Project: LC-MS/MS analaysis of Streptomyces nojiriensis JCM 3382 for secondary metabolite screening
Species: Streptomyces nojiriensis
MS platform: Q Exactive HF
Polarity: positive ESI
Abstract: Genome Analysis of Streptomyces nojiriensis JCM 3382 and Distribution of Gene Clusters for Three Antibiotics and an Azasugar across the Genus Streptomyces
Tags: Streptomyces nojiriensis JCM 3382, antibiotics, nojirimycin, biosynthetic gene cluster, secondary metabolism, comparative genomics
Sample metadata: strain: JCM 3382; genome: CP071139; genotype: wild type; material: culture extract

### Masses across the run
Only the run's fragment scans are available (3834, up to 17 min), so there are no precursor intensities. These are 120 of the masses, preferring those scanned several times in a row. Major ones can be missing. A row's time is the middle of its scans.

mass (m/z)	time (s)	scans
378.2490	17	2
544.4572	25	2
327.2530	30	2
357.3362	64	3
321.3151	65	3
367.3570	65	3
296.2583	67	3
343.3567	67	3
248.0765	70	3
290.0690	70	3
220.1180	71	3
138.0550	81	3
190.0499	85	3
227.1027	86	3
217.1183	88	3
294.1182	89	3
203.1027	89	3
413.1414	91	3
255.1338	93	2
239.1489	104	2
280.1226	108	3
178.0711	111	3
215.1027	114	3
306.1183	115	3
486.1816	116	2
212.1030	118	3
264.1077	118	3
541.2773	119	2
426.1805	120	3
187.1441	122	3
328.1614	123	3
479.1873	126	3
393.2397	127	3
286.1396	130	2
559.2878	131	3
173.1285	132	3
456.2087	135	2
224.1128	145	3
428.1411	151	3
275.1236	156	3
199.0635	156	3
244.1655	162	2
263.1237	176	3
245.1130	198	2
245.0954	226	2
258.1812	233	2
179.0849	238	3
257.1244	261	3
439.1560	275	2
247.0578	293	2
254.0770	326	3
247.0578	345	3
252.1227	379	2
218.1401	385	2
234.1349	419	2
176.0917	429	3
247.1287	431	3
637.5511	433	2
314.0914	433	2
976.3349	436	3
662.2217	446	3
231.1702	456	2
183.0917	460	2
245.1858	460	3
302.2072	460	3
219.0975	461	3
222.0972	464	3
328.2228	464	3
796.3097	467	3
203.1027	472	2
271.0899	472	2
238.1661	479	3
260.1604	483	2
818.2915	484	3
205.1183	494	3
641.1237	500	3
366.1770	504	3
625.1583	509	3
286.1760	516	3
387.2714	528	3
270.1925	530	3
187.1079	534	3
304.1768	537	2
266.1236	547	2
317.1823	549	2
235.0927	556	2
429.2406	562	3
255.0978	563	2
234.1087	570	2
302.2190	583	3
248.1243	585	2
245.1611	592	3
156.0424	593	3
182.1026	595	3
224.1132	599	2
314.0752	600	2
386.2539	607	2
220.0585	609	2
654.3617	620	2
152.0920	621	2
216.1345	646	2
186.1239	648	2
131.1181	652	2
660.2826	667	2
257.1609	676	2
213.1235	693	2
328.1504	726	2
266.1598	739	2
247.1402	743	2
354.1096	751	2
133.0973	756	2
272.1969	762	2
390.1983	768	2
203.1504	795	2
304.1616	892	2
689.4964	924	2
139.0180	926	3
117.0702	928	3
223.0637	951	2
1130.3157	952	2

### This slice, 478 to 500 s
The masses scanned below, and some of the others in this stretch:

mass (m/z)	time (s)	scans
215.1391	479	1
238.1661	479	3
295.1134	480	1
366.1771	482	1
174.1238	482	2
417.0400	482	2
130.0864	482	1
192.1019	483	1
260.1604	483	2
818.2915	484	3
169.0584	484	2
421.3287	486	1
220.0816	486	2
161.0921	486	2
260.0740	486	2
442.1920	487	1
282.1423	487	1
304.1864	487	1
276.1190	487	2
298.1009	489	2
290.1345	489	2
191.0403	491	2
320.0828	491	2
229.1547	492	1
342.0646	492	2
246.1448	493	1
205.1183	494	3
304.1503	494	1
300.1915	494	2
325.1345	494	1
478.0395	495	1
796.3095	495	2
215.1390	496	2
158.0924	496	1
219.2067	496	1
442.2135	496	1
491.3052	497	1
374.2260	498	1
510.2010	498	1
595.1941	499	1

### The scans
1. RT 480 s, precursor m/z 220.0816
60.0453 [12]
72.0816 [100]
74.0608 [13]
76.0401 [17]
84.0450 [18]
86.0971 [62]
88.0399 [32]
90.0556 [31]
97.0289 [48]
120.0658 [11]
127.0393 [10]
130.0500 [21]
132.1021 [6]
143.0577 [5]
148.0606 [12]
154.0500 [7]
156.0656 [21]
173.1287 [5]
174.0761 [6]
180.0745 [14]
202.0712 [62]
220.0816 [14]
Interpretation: Ion formula C8H14NO6+; adduct and structure open.
Peaks: 220.0816 C8H14NO6+ precursor | 202.0712 C8H12NO5+ (loss of H2O) | 174.0761 C7H12NO4+ (loss of CH2O2) | 156.0656 C7H10NO3+ (loss of CH2O2 + H2O) | 154.0500 C7H8NO3+ | 148.0606 C5H10NO4+ (loss of C3H4O2) | 132.1021 C6H14NO2+ (loss of C2O4) | 130.0500 C5H8NO3+ (loss of C3H6O3) | 127.0393 C6H7O3+ (loss of C2H7NO3) | 120.0658 C4H10NO3+ | 97.0289 C5H5O2+ | 90.0556 C3H8NO2+ | 88.0399 C3H6NO2+ | 86.0971 C5H12N+ | 84.0450 C4H6NO+ | 76.0401 C2H6NO2+ | 74.0608 C3H8NO+ | 72.0816 C4H10N+ | 60.0453 C2H6NO+

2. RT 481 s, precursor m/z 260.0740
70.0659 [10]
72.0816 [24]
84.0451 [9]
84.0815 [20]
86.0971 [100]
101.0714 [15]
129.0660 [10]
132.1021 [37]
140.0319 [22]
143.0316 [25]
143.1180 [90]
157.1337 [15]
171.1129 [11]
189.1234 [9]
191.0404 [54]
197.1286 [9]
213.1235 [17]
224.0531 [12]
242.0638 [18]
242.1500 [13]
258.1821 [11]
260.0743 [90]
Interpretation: Ion formula probably C8H15NNaO7+.
Peaks: 260.0743 C8H15NNaO7+ precursor | 242.0638 C8H13NNaO6+ (loss of H2O) | 143.0316 C4H8NaO4+ | 140.0319 C4H7NNaO3+ | 132.1021 C6H14NO2+ | 86.0971 C5H12N+ | 84.0815 C5H10N+ | 84.0451 C4H6NO+ | 72.0816 C4H10N+ | 70.0659 C4H8N+

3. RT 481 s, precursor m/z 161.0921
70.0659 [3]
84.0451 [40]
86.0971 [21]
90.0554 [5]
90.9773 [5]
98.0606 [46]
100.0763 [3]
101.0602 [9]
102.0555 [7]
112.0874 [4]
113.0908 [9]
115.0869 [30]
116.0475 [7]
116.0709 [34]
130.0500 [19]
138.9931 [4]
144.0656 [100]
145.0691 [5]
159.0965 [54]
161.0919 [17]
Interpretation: Ion formula C6H13N2O3+; adduct and structure open. Likely class: Carboxylic acids and derivatives.
Peaks: 161.0919 C6H13N2O3+ precursor | 144.0656 C6H10NO3+ (loss of NH3) | 130.0500 C5H8NO3+ (loss of CH5N) | 116.0709 C5H10NO2+ (loss of CH3NO) | 115.0869 C5H11N2O+ (loss of CH2O2) | 102.0555 C4H8NO2+ (loss of C2H5NO) | 101.0602 C5H9O2+ (loss of CH4N2O) | 98.0606 C5H8NO+ (loss of CH5NO2) | 90.0554 C3H8NO2+ (loss of C3H5NO) | 86.0971 C5H12N+ (loss of CHNO3) | 84.0451 C4H6NO+ (loss of C2H7NO2)

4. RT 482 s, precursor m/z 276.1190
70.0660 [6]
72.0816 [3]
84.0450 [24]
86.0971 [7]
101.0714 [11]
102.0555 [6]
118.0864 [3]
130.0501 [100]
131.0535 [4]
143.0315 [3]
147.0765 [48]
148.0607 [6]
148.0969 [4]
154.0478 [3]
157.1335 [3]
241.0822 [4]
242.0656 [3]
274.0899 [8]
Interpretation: Ion formula C10H18N3O6+; adduct and structure open.
Peaks: 148.0607 C5H10NO4+ | 147.0765 C5H11N2O3+ | 130.0501 C5H8NO3+ | 102.0555 C4H8NO2+ | 101.0714 C4H9N2O+ | 86.0971 C5H12N+ | 84.0450 C4H6NO+ | 70.0660 C4H8N+

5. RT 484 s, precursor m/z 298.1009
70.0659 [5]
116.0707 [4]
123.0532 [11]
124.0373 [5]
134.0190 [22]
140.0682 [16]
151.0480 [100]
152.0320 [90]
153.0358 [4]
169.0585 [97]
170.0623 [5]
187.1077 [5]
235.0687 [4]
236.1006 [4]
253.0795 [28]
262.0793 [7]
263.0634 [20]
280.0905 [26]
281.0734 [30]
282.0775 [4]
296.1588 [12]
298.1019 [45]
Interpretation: Likely gamma-Glutamylglutamine, NC(=O)CCC(NC(=O)CCC(N)C(=O)O)C(=O)O (C10H17N3O6, [M+Na]+). Likely class: Carboxylic acids and derivatives.
Possible structures for C10H17N3O6 [M+Na]+ (probability): gamma-Glutamylglutamine, NC(=O)CCC(NC(=O)CCC(N)C(=O)O)C(=O)O, p=83% | other, p=17%
Peaks: 298.1019 C10H17N3NaO6+ precursor | 280.0905 C10H15N3NaO5+ (loss of H2O) | 253.0795 C9H14N2NaO5+ (loss of CH3NO) | 236.1006 C9H15N3NaO3+ (loss of CH2O3) | 235.0687 C9H12N2NaO4+ (loss of CH5NO2) | 187.1077 C8H15N2O3+ | 169.0585 C5H10N2NaO3+ | 152.0320 C5H7NNaO3+ | 151.0480 C5H8N2NaO2+ | 140.0682 C5H11NNaO2+ | 124.0373 C4H7NNaO2+ | 123.0532 C4H8N2NaO+ | 70.0659 C4H8N+

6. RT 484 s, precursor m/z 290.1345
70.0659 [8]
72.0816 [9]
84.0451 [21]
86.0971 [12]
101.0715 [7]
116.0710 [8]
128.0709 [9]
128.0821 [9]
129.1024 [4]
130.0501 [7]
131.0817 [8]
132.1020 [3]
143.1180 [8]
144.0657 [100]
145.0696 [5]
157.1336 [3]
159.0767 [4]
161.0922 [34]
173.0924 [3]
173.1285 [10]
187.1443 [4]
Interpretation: C11H20N3O6+; most likely C11H19N3O6 as [M+H]+. No structure assigned.
Peaks: 173.1285 C8H17N2O2+ | 161.0922 C6H13N2O3+ | 159.0767 C6H11N2O3+ | 144.0657 C6H10NO3+ | 143.1180 C7H15N2O+ | 131.0817 C5H11N2O2+ | 130.0501 C5H8NO3+ | 128.0821 C5H10N3O+ | 128.0709 C6H10NO2+ | 116.0710 C5H10NO2+ | 101.0715 C4H9N2O+ | 86.0971 C5H12N+ | 84.0451 C4H6NO+ | 72.0816 C4H10N+ | 70.0659 C4H8N+

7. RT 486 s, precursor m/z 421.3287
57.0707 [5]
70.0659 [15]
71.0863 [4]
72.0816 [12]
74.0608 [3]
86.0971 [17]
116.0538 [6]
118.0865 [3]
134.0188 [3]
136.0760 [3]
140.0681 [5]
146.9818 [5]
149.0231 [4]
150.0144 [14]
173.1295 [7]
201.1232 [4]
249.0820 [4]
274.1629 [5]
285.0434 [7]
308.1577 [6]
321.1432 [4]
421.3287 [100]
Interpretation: Fragments with one fitting formula: 136.0760 C8H10NO+, 118.0865 C5H12NO2+, 86.0971 C5H12N+.

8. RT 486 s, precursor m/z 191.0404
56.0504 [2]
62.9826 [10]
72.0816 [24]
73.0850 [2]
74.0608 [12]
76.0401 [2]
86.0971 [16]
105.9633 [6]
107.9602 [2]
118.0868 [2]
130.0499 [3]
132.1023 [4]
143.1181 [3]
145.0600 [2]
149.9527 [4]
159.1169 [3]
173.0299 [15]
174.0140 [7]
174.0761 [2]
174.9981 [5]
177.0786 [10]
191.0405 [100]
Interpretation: Losses from the precursor: NH3 to 174.0140, H2O to 173.0299.

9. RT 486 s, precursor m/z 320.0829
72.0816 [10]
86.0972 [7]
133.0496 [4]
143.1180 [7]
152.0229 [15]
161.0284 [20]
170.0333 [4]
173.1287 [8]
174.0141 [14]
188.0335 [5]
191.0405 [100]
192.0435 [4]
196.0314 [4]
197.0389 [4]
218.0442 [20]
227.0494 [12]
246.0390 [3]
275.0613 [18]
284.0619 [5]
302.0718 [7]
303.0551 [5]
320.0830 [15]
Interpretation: Tentative formulas, best first: C11H19N3O4PS+, score 0.16. Losses from the precursor: CH3NO to 275.0613, C5H7NO3 to 191.0405.

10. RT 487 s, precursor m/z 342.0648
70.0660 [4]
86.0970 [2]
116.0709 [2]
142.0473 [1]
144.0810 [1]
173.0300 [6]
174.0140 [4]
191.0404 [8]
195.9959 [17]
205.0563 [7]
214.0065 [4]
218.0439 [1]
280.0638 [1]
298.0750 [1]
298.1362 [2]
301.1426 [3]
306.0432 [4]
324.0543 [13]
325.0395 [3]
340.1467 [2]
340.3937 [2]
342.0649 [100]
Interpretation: Losses from the precursor: NH3 to 325.0395, H2O to 324.0543. Fragments with one fitting formula: 144.0810 C10H10N+, 116.0709 C5H10NO2+, 86.0970 C5H12N+.

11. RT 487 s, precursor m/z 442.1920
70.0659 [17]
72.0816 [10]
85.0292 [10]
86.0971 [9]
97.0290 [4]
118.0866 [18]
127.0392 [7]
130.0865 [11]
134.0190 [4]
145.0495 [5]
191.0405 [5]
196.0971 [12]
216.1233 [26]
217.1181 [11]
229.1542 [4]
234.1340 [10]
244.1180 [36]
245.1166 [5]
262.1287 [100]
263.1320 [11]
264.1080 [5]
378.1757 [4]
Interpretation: Ion formula C17H32NO12+; adduct and structure open.
Peaks: 264.1080 C10H18NO7+ | 262.1287 C11H20NO6+ | 244.1180 C11H18NO5+ | 234.1340 C10H20NO5+ | 216.1233 C10H18NO4+ | 196.0971 C10H14NO3+ | 145.0495 C6H9O4+ | 130.0865 C6H12NO2+ | 127.0392 C6H7O3+ | 118.0866 C5H12NO2+ | 97.0290 C5H5O2+ | 86.0971 C5H12N+ | 85.0292 C4H5O2+ | 72.0816 C4H10N+ | 70.0659 C4H8N+

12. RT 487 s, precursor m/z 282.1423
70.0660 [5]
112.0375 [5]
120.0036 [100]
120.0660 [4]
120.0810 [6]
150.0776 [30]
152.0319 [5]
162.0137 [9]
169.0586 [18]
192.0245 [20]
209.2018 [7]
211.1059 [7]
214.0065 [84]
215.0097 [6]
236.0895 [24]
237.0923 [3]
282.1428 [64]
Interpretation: C11H21N3NaO4+; most likely C11H21N3O4 as [M+Na]+. No structure assigned. Another ion of the same compound would help confirm this.
Peaks: 282.1428 C11H21N3NaO4+ precursor | 236.0895 C10H15NNaO4+ (loss of CH6N2) | 211.1059 C8H16N2NaO3+ (loss of C3H5NO) | 169.0586 C5H10N2NaO3+ | 152.0319 C5H7NNaO3+ | 120.0810 C8H10N+ | 120.0660 C4H10NO3+ | 112.0375 C3H7NNaO2+ | 70.0660 C4H8N+

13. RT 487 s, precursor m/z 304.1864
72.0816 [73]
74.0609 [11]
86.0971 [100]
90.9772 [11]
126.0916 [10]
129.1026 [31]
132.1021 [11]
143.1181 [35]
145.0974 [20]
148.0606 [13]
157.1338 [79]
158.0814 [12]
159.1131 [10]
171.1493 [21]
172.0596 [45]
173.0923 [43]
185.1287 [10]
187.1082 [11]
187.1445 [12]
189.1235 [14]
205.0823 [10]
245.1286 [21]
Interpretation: Ion formula probably C13H26N3O5+. The call may need more than this one scan.
Peaks: 205.0823 C7H13N2O5+ (loss of C6H13N) | 189.1235 C8H17N2O3+ | 187.1445 C9H19N2O2+ | 187.1082 C8H15N2O3+ | 185.1287 C9H17N2O2+ | 173.0923 C7H13N2O3+ | 171.1493 C9H19N2O+ | 159.1131 C7H15N2O2+ | 158.0814 C7H12NO3+ | 157.1338 C8H17N2O+ | 148.0606 C5H10NO4+ | 145.0974 C6H13N2O2+ | 143.1181 C7H15N2O+ | 132.1021 C6H14NO2+ | 129.1026 C6H13N2O+ | 126.0916 C7H12NO+ | 86.0971 C5H12N+ | 74.0609 C3H8NO+ | 72.0816 C4H10N+

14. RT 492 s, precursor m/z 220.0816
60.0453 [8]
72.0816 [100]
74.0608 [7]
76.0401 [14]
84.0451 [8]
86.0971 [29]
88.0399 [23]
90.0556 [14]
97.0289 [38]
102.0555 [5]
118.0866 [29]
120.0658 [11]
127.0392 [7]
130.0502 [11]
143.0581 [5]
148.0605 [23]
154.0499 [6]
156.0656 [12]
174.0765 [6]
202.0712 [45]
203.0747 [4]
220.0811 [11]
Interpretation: Ion formula C8H14NO6+; adduct and structure open.
Peaks: 220.0811 C8H14NO6+ precursor | 202.0712 C8H12NO5+ (loss of H2O) | 174.0765 C7H12NO4+ (loss of CH2O2) | 156.0656 C7H10NO3+ (loss of CH2O2 + H2O) | 154.0499 C7H8NO3+ | 148.0605 C5H10NO4+ (loss of C3H4O2) | 130.0502 C5H8NO3+ (loss of C3H6O3) | 127.0392 C6H7O3+ (loss of C2H7NO3) | 120.0658 C4H10NO3+ | 118.0866 C5H12NO2+ | 102.0555 C4H8NO2+ | 97.0289 C5H5O2+ | 90.0556 C3H8NO2+ | 88.0399 C3H6NO2+ | 86.0971 C5H12N+ | 84.0451 C4H6NO+ | 76.0401 C2H6NO2+ | 74.0608 C3H8NO+ | 72.0816 C4H10N+ | 60.0453 C2H6NO+

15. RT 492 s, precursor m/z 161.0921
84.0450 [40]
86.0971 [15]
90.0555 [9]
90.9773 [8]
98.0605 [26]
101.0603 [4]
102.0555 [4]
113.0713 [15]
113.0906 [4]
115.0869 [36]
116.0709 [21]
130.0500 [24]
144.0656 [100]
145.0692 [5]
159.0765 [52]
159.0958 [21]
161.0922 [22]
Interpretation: Ion formula C6H13N2O3+; adduct and structure open.
Peaks: 161.0922 C6H13N2O3+ precursor | 144.0656 C6H10NO3+ (loss of NH3) | 130.0500 C5H8NO3+ (loss of CH5N) | 116.0709 C5H10NO2+ (loss of CH3NO) | 115.0869 C5H11N2O+ (loss of CH2O2) | 113.0713 C5H9N2O+ (loss of CH4O2) | 102.0555 C4H8NO2+ (loss of C2H5NO) | 98.0605 C5H8NO+ (loss of CH5NO2) | 90.0555 C3H8NO2+ (loss of C3H5NO) | 86.0971 C5H12N+ (loss of CHNO3) | 84.0450 C4H6NO+ (loss of C2H7NO2)

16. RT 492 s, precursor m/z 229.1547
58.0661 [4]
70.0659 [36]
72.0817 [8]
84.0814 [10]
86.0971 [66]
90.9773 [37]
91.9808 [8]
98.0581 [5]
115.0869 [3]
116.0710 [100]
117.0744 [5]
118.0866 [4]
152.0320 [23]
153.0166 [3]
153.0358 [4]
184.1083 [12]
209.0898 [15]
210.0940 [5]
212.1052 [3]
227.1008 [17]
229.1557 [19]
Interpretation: C11H21N2O3+; most likely C11H20N2O3 as [M+H]+. No structure assigned.
Possible structures for C11H20N2O3 [M+H]+ (probability): Leucylproline, CC(C)CC(N)C(=O)N1CCCC1C(=O)O, p=13% | H-Ile-Pro-OH, CCC(C)C(N)C(=O)N1CCCC1C(=O)O, p=9% | other, p=78%
Peaks: 229.1557 C11H21N2O3+ precursor | 118.0866 C5H12NO2+ | 116.0710 C5H10NO2+ | 86.0971 C5H12N+ | 84.0814 C5H10N+ | 72.0817 C4H10N+ | 70.0659 C4H8N+ | 58.0661 C3H8N+

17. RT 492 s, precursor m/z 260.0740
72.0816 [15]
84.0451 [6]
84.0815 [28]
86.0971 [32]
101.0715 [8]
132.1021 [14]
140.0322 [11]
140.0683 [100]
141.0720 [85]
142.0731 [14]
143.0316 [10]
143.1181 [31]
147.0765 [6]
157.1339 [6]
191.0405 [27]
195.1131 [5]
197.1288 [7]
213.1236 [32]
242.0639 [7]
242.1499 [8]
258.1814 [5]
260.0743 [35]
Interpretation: C8H15NNaO7+; most likely C8H15NO7 as [M+Na]+. No structure assigned. Another ion of the same compound would help confirm this.
Peaks: 260.0743 C8H15NNaO7+ precursor | 242.0639 C8H13NNaO6+ (loss of H2O) | 143.0316 C4H8NaO4+ | 140.0683 C5H11NNaO2+ | 140.0322 C4H7NNaO3+ | 132.1021 C6H14NO2+ | 86.0971 C5H12N+ | 84.0815 C5H10N+ | 84.0451 C4H6NO+ | 72.0816 C4H10N+

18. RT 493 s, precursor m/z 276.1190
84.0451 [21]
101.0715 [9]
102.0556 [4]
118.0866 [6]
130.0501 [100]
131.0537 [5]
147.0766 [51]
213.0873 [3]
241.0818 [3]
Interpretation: Ion formula C10H18N3O6+; adduct and structure open.
Peaks: 147.0766 C5H11N2O3+ | 130.0501 C5H8NO3+ | 118.0866 C5H12NO2+ | 101.0715 C4H9N2O+ | 84.0451 C4H6NO+

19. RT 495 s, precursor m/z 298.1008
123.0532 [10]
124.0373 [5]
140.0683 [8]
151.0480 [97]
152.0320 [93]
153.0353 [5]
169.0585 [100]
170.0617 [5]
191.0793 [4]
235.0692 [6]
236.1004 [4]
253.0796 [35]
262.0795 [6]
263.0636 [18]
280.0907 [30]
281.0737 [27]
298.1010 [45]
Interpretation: Likely gamma-Glutamylglutamine, NC(=O)CCC(NC(=O)CCC(N)C(=O)O)C(=O)O (C10H17N3O6, [M+Na]+).
Possible structures for C10H17N3O6 [M+Na]+ (probability): gamma-Glutamylglutamine, NC(=O)CCC(NC(=O)CCC(N)C(=O)O)C(=O)O, p=85% | other, p=15%
Peaks: 298.1010 C10H17N3NaO6+ precursor | 280.0907 C10H15N3NaO5+ (loss of H2O) | 253.0796 C9H14N2NaO5+ (loss of CH3NO) | 235.0692 C9H12N2NaO4+ (loss of CH5NO2) | 169.0585 C5H10N2NaO3+ | 152.0320 C5H7NNaO3+ | 151.0480 C5H8N2NaO2+ | 140.0683 C5H11NNaO2+ | 124.0373 C4H7NNaO2+ | 123.0532 C4H8N2NaO+

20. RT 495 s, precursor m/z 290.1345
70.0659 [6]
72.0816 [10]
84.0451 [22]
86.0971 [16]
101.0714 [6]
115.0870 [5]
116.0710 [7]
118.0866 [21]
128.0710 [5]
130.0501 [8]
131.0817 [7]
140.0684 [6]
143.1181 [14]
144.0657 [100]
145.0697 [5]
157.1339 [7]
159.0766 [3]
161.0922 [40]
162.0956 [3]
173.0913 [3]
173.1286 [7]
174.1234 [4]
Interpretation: C11H20N3O6+; most likely C11H19N3O6 as [M+H]+. No structure assigned.
Peaks: 174.1234 C7H16N3O2+ | 173.1286 C8H17N2O2+ | 161.0922 C6H13N2O3+ | 157.1339 C8H17N2O+ | 144.0657 C6H10NO3+ | 143.1181 C7H15N2O+ | 131.0817 C5H11N2O2+ | 130.0501 C5H8NO3+ | 128.0710 C6H10NO2+ | 118.0866 C5H12NO2+ | 116.0710 C5H10NO2+ | 115.0870 C5H11N2O+ | 101.0714 C4H9N2O+ | 86.0971 C5H12N+ | 84.0451 C4H6NO+ | 72.0816 C4H10N+ | 70.0659 C4H8N+

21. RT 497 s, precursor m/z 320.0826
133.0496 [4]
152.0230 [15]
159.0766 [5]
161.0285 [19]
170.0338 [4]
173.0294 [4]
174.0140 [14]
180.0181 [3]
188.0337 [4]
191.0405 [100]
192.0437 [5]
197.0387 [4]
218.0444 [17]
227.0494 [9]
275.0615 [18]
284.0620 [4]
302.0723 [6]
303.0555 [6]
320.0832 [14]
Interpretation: Tentative formulas, best first: C11H19N3O4PS+, score 0.12. Losses from the precursor: CH3NO to 275.0615, C5H7NO3 to 191.0405.

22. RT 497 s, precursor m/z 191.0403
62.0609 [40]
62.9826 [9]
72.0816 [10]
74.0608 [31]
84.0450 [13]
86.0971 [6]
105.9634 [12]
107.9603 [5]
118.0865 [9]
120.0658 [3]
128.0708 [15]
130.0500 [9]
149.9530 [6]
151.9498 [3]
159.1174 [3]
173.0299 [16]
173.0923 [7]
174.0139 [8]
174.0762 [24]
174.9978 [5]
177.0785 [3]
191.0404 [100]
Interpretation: Losses from the precursor: NH3 to 174.0139, H2O to 173.0299. Fragments with one fitting formula: 120.0658 C4H10NO3+.

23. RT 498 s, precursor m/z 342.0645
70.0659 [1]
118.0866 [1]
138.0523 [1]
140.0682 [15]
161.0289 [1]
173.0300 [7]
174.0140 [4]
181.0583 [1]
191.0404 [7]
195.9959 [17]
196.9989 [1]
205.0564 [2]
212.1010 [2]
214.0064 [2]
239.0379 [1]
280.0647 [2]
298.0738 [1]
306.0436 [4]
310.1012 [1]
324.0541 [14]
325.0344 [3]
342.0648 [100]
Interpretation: Losses from the precursor: H2O to 324.0541, 2 H2O to 306.0436. Fragments with one fitting formula: 118.0866 C5H12NO2+.

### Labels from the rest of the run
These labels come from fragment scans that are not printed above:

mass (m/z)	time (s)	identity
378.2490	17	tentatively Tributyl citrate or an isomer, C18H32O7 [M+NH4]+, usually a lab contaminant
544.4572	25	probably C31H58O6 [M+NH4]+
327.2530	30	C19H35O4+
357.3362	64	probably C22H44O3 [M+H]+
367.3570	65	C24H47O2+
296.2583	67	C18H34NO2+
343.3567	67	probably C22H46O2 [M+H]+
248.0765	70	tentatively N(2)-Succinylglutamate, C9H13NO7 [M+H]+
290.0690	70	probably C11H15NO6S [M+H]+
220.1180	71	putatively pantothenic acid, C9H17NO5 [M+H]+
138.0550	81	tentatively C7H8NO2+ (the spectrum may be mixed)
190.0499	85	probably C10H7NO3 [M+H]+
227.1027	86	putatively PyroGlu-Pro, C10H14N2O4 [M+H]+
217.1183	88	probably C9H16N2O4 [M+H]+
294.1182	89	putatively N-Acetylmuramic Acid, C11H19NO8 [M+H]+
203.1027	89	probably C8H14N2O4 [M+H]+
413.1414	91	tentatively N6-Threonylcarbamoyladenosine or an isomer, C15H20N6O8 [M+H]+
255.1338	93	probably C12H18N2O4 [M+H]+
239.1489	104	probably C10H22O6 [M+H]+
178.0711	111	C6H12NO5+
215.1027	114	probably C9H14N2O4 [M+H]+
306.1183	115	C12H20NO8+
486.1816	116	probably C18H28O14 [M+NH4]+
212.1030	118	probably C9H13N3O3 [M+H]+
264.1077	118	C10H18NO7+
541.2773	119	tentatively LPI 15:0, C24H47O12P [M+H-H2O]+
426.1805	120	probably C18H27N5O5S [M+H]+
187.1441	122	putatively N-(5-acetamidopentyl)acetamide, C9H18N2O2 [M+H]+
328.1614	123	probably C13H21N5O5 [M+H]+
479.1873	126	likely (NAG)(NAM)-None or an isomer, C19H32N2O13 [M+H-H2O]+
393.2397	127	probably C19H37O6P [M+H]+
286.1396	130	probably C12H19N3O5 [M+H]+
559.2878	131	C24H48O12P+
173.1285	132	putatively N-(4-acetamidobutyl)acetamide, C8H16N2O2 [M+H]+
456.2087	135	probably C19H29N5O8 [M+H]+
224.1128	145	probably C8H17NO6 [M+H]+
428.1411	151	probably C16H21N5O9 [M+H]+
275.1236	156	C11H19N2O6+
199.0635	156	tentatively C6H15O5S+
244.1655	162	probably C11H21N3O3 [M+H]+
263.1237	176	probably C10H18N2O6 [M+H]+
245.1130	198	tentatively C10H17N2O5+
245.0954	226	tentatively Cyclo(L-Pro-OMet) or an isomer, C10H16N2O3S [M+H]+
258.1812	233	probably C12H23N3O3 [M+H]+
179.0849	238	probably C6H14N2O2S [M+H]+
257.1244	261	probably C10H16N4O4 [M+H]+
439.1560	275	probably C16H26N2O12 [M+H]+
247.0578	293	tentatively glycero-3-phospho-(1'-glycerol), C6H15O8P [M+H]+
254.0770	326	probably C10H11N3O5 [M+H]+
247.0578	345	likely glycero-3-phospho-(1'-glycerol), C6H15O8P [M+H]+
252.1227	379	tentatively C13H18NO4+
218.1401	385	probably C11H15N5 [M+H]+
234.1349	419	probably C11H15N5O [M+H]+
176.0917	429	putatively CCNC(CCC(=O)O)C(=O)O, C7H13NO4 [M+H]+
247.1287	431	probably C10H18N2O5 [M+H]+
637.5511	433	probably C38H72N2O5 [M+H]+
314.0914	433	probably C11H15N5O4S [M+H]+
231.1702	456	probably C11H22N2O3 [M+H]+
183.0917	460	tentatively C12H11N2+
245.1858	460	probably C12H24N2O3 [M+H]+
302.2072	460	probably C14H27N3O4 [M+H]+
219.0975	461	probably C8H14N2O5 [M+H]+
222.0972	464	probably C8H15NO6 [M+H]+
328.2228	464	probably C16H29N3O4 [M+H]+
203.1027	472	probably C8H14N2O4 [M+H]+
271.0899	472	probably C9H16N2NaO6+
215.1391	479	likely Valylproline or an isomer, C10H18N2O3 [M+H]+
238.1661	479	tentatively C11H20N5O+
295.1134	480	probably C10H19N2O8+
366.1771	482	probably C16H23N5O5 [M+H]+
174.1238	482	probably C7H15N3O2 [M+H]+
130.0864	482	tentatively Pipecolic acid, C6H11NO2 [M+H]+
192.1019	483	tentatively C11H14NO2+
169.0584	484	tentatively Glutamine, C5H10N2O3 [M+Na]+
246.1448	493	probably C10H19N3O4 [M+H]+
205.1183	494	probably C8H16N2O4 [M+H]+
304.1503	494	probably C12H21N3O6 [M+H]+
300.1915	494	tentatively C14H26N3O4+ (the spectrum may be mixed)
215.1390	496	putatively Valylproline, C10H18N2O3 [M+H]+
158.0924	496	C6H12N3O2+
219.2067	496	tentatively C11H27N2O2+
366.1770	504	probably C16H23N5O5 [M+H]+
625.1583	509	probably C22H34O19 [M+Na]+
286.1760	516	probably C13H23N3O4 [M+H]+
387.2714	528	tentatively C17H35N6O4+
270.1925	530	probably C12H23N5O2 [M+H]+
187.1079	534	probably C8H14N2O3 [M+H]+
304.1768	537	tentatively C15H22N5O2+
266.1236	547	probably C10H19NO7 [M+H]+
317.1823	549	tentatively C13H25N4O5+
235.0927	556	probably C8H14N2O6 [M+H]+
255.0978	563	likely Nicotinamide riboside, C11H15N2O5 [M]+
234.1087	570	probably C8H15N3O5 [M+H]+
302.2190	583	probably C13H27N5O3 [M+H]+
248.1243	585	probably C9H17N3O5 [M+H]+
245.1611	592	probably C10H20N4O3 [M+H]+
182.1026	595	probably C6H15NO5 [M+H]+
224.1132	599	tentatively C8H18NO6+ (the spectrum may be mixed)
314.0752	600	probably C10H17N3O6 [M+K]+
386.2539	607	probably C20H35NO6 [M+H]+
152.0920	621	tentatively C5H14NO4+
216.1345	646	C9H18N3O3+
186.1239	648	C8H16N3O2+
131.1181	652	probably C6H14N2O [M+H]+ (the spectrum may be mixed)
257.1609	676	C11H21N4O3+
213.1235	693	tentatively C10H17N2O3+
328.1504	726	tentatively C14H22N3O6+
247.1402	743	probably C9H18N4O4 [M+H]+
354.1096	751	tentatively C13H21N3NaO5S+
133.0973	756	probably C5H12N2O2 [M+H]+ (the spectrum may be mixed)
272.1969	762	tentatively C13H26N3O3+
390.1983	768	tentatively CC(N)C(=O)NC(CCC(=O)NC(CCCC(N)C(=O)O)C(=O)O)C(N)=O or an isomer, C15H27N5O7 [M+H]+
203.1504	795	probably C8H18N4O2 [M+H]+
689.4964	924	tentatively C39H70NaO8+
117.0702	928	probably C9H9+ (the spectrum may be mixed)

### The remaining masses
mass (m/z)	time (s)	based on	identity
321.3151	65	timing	probably [M+H-2H2O]+ of the molecule that gives 357.3362 (C22H44O3)
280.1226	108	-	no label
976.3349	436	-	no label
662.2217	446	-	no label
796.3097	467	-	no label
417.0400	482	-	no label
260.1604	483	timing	probably [M+H]+ of the molecule that gives 282.1423 (C11H21N3O4)
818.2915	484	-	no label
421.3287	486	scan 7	no label
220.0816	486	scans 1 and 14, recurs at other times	C8H14NO6+ (perhaps background, or a peak's tail)
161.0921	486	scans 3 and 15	C6H13N2O3+
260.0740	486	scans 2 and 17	probably C8H15NO7 [M+Na]+
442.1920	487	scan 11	C17H32NO12+
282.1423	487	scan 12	probably C11H21N3O4 [M+Na]+
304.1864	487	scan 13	tentatively C13H26N3O5+
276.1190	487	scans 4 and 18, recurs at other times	C10H18N3O6+ (perhaps background, or a peak's tail)
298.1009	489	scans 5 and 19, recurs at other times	likely gamma-Glutamylglutamine, C10H17N3O6 [M+Na]+ (perhaps background, or a peak's tail)
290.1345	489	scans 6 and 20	probably C11H19N3O6 [M+H]+
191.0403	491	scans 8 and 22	no label
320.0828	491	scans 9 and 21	no label
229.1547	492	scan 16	probably C11H20N2O3 [M+H]+
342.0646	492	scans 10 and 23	no label
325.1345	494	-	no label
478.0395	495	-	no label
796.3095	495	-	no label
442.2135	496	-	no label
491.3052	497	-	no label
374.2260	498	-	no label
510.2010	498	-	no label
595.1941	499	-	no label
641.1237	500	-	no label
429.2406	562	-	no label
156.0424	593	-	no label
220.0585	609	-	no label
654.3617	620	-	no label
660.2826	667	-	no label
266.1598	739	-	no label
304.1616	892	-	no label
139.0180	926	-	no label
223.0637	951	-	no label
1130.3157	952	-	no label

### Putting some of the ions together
- At 64 s, 2 masses probably come from one molecule, C22H44O3: 357.3362 [M+H]+ and 321.3151 [M+H-2H2O]+.
- At 487 s, 2 masses probably come from one molecule, C11H21N3O4: 282.1423 [M+Na]+ and 260.1604 [M+H]+.